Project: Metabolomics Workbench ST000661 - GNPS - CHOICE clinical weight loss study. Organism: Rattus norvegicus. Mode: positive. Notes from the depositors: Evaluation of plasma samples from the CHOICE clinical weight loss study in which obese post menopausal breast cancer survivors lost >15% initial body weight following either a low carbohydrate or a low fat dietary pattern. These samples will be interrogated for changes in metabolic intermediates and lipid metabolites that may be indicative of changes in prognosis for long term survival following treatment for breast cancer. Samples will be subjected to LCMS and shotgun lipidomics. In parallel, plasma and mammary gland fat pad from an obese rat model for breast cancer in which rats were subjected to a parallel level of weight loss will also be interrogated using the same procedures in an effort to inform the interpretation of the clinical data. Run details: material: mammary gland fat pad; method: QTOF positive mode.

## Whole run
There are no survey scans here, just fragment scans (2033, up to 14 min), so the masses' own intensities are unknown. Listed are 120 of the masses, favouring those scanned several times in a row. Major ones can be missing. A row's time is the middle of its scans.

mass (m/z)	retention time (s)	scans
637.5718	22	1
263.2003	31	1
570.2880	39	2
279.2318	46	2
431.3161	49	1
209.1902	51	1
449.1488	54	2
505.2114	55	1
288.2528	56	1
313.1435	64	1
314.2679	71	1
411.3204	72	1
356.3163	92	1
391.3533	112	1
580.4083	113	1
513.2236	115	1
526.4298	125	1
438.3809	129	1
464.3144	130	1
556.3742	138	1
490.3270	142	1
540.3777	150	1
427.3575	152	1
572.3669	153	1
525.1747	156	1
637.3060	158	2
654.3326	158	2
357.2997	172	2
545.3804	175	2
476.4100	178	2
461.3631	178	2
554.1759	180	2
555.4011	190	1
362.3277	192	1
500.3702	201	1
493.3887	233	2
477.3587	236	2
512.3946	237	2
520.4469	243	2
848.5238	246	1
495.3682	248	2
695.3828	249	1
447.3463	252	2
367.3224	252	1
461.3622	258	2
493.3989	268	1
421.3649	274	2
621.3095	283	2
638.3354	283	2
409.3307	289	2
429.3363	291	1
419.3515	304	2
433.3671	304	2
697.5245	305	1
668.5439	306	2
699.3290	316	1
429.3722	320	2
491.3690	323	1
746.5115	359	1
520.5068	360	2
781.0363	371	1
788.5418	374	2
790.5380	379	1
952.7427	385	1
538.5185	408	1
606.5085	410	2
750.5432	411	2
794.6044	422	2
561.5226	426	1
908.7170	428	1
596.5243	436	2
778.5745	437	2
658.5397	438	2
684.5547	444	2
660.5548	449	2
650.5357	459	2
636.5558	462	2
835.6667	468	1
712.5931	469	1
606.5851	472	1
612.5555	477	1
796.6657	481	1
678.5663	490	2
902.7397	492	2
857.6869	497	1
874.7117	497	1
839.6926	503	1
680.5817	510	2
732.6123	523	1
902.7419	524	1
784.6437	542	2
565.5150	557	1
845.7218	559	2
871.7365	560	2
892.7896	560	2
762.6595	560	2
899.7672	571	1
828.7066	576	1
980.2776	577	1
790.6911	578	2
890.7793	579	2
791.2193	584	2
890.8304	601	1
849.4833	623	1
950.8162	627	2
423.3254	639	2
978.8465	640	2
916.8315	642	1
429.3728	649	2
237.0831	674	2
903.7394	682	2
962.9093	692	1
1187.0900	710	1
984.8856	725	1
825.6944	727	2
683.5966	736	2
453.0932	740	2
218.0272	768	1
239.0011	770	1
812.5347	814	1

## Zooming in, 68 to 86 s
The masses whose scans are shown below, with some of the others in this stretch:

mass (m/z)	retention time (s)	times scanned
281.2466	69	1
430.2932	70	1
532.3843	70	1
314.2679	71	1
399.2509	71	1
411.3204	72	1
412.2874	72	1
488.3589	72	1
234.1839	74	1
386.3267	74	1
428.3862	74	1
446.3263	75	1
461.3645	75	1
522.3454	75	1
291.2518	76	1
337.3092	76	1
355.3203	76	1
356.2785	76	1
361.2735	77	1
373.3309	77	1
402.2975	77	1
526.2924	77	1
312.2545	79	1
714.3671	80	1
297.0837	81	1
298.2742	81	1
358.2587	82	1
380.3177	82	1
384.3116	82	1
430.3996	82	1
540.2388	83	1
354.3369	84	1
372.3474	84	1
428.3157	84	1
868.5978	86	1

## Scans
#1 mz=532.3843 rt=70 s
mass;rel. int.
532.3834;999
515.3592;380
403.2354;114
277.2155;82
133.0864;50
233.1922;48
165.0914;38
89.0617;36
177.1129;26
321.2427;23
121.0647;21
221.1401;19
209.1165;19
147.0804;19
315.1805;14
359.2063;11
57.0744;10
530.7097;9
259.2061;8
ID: Likely CC(C)(C)CC(C)(C)c1ccc(OCCOCCOCCOCCOCCOCCOCCO)cc1 (C28H50O8, [M+NH4]+). (p = 0.73). Class: Benzene and substituted derivatives.
Assigned peaks: m/z 121.0647 C8H9O+ | m/z 147.0804 C10H11O+ | m/z 165.0914 C10H13O2+ | m/z 209.1165 C12H17O3+ | m/z 277.2155 C18H29O2+ (piece *CCOCCOc1ccc(C(C)(C)CC(C)(C)C)cc1) | m/z 403.2354 C20H35O8+ (piece *c1ccc(OCCOCCOCCOCCOCCOCCOCCO)cc1) | m/z 515.3592 C28H51O8+ loss of NH3 | m/z 532.3834 C28H54NO8+ precursor
Candidates for C28H50O8 [M+NH4]+, with the chance of each: CC(C)(C)CC(C)(C)c1ccc(OCCOCCOCCOCCOCCOCCOCCO)cc1 (0.73) | CCCCCC(C)(C)c1ccc(OCCOCCOCCOCCOCCOCCOCCO)cc1 (0.03) | none of these (0.24)

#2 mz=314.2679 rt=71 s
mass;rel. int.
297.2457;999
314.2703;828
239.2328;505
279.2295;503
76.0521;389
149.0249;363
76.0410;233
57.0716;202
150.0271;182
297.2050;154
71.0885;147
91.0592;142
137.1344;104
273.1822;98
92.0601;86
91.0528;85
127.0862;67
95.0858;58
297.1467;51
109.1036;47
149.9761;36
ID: Tentative composition C18H36NO3+.

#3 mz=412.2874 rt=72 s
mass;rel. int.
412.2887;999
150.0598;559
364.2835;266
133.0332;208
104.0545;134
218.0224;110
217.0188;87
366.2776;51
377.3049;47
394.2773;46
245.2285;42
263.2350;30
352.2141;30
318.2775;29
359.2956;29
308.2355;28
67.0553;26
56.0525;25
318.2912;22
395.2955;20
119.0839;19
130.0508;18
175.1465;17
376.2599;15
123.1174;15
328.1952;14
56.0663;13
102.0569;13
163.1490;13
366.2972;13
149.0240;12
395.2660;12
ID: Ion formula C23H42NO3S+; adduct and structure open. A better scan would help confirm this.

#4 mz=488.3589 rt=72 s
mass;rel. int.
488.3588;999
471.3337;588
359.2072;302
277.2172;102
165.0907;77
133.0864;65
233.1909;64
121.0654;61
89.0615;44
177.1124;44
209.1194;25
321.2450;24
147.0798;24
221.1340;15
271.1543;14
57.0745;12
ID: Likely CC(C)(C)CC(C)(C)c1ccc(OCCOCCOCCOCCOCCOCCO)cc1 (C26H46O7, [M+NH4]+). (p = 0.78). Class: Benzene and substituted derivatives.
Assigned peaks: m/z 121.0654 C8H9O+ | m/z 165.0907 C10H13O2+ | m/z 233.1909 C16H25O+ (piece *CCOc1ccc(C(C)(C)CC(C)(C)C)cc1) | m/z 359.2072 C18H31O7+ (piece *c1ccc(OCCOCCOCCOCCOCCOCCO)cc1) | m/z 471.3337 C26H47O7+ loss of NH3 | m/z 488.3588 C26H50NO7+ precursor
Candidates for C26H46O7 [M+NH4]+, with the chance of each: CC(C)(C)CC(C)(C)c1ccc(OCCOCCOCCOCCOCCOCCO)cc1 (0.78) | none of these (0.22)

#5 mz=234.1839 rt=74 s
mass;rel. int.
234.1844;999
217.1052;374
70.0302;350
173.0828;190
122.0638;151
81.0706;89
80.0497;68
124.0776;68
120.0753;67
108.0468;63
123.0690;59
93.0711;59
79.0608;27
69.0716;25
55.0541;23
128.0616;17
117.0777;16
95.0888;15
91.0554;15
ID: Tentative composition C15H24NO+. A better scan would help confirm this.

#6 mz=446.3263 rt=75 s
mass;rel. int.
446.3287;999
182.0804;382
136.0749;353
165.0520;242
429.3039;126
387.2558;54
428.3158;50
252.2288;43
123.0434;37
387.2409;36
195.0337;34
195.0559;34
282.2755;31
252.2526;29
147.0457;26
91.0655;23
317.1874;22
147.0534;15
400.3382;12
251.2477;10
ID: Ion formula C27H44NO4+; adduct and structure open. A better scan would help confirm this.

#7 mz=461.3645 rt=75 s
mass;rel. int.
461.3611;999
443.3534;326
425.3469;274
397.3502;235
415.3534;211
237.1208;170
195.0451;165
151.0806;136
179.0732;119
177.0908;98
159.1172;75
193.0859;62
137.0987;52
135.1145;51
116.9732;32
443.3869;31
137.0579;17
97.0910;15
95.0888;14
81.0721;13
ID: Losses from the precursor: 2 H2O to 425.3469, CH2O2 + H2O to 397.3502. Small ions: 159.1172 C12H15+. Formula: undetermined. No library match.

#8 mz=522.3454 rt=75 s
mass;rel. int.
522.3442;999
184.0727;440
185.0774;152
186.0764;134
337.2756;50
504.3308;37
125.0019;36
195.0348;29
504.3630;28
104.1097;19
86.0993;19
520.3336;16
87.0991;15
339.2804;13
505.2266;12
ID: Tentatively the lipid LPC 18:2 (C26H50NO7P, [M+H]+). The selected precursor is its M+2 isotope peak. (p = 0.69)

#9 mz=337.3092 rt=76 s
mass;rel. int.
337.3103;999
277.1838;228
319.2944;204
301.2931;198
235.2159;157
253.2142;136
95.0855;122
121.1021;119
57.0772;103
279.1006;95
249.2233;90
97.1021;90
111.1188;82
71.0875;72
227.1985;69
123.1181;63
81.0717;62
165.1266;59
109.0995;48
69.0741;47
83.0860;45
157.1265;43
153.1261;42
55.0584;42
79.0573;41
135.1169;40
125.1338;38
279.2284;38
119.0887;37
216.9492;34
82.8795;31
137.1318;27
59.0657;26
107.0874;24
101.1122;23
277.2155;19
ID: Tentative composition C22H41O2+.

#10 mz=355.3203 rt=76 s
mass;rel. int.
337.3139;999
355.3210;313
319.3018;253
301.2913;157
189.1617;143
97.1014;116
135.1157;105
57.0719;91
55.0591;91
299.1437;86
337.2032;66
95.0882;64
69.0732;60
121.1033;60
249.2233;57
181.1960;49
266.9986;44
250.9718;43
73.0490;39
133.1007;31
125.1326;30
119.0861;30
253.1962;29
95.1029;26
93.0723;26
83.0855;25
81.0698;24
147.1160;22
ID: Ion formula C22H43O3+; adduct and structure open. Another ion of the same compound would help confirm this.

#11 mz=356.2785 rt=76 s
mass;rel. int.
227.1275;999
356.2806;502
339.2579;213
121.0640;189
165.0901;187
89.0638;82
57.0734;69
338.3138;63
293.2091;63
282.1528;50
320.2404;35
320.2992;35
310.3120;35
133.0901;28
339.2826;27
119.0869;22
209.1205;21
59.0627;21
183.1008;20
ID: Likely CC(C)(C)CC(C)(C)c1ccc(OCCOCCOCCO)cc1 (C20H34O4, [M+NH4]+). (p = 0.71). Class: Benzene and substituted derivatives. A better scan would help confirm this.
Assigned peaks: m/z 227.1275 C12H19O4+ (piece *c1ccc(OCCOCCOCCO)cc1) | m/z 356.2806 C20H38NO4+ precursor
Candidates for C20H34O4 [M+NH4]+, with the chance of each: CC(C)(C)CC(C)(C)c1ccc(OCCOCCOCCO)cc1 (0.71) | none of these (0.29)

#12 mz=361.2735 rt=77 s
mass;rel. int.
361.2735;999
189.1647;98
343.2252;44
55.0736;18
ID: Ion formula C23H37O3+; adduct and structure open. (p = 0.92).
Assigned peaks: m/z 189.1647 C14H21+ | m/z 361.2735 C23H37O3+ precursor

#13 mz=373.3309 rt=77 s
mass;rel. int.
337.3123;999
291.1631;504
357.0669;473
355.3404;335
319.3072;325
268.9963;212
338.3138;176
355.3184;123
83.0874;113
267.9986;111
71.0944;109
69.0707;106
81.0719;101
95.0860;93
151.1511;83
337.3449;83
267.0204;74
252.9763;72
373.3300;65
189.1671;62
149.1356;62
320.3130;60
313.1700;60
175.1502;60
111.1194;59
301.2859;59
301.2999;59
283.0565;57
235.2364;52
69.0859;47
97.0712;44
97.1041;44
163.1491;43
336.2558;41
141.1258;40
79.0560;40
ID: C22H45O4+; most likely C22H44O4 as [M+H]+. No structure assigned. Some main peaks are unassigned, so the spectrum may be mixed.

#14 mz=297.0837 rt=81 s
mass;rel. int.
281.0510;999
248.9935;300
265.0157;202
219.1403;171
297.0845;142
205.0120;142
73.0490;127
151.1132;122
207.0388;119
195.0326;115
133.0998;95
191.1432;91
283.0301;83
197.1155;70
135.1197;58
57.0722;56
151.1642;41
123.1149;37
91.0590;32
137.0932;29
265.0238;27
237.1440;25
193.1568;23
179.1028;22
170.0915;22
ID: Likely siloxane background ion. A better scan would help confirm this. (p = 0.90)

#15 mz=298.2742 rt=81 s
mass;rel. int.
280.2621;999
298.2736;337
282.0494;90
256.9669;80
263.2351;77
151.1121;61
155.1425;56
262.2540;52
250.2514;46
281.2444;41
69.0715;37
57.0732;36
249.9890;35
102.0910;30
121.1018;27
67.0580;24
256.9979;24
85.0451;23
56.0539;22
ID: Tentative composition C18H36NO2+. Another ion of the same compound would help confirm this.

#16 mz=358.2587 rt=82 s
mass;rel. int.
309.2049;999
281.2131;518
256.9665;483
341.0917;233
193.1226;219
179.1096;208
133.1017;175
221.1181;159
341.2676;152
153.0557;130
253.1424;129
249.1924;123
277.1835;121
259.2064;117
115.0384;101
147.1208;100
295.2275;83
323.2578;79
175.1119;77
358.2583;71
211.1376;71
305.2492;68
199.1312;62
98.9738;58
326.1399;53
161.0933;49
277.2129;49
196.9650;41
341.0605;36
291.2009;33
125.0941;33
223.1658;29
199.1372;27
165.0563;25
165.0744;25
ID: Tentative composition C19H36NO5+. (p = 0.54).
Assigned peaks: m/z 115.0384 C5H7O3+ | m/z 133.1017 C10H13+ | m/z 153.0557 C8H9O3+ | m/z 175.1119 C12H15O+ | m/z 193.1226 C12H17O2+ | m/z 259.2064 C18H27O+ | m/z 281.2131 C17H29O3+ loss of C2H7NO2 | m/z 295.2275 C18H31O3+ loss of CH5NO2 | m/z 309.2049 C18H29O4+ | m/z 358.2583 C19H36NO5+ precursor

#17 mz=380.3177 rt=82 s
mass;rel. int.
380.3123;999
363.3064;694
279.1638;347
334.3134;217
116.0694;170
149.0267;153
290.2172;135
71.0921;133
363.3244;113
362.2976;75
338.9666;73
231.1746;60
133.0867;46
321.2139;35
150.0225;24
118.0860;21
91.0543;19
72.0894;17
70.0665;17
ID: Losses from the precursor: CH2O2 to 334.3134. Small ions: 133.0867 C6H13O3+. Formula: undetermined. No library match.

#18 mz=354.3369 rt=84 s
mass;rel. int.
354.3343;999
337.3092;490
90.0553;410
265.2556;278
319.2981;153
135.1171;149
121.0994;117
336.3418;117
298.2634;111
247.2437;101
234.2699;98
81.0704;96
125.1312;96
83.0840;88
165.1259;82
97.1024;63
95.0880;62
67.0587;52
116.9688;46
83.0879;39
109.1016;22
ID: Small ions: 135.1171 C10H15+, 97.1024 C7H13+, 90.0553 C3H8NO2+, 81.0704 C6H9+. Formula: undetermined. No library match.

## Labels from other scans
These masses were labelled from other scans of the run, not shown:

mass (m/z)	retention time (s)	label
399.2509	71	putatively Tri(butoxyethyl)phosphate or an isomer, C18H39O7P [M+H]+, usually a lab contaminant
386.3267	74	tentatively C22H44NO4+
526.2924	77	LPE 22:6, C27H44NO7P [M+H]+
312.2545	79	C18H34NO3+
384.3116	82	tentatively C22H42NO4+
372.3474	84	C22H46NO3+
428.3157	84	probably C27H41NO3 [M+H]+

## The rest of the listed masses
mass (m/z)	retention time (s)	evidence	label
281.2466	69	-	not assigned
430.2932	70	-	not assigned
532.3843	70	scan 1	likely CC(C)(C)CC(C)(C)c1ccc(OCCOCCOCCOCCOCCOCCOCCO)cc1, C28H50O8 [M+NH4]+, usually a lab contaminant
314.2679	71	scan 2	tentatively C18H36NO3+
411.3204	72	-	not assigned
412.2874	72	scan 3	probably C23H42NO3S+
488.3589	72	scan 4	likely CC(C)(C)CC(C)(C)c1ccc(OCCOCCOCCOCCOCCOCCO)cc1, C26H46O7 [M+NH4]+, usually a lab contaminant
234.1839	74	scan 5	tentatively C15H24NO+
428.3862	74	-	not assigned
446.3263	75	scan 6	probably C27H44NO4+
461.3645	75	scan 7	not assigned
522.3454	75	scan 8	perhaps an isotope peak of C26H51NO7P+
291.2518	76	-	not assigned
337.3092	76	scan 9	tentatively C22H41O2+
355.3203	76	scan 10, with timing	probably [M+H-H2O]+ of the molecule that gives 373.3309 (C22H44O4)
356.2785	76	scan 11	likely CC(C)(C)CC(C)(C)c1ccc(OCCOCCOCCO)cc1, C20H34O4 [M+NH4]+, usually a lab contaminant
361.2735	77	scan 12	C23H37O3+
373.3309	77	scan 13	probably C22H44O4 [M+H]+ (the spectrum may be mixed)
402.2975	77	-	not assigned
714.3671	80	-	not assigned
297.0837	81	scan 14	probably a siloxane background ion
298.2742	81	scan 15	tentatively C18H36NO2+
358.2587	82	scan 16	tentatively C19H36NO5+
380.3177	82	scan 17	not assigned
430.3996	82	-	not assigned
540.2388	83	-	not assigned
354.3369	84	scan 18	not assigned
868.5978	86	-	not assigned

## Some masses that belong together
- At 77 s, 2 masses probably come from one molecule, C22H44O4: 373.3309 [M+H]+ and 355.3203 [M+H-H2O]+.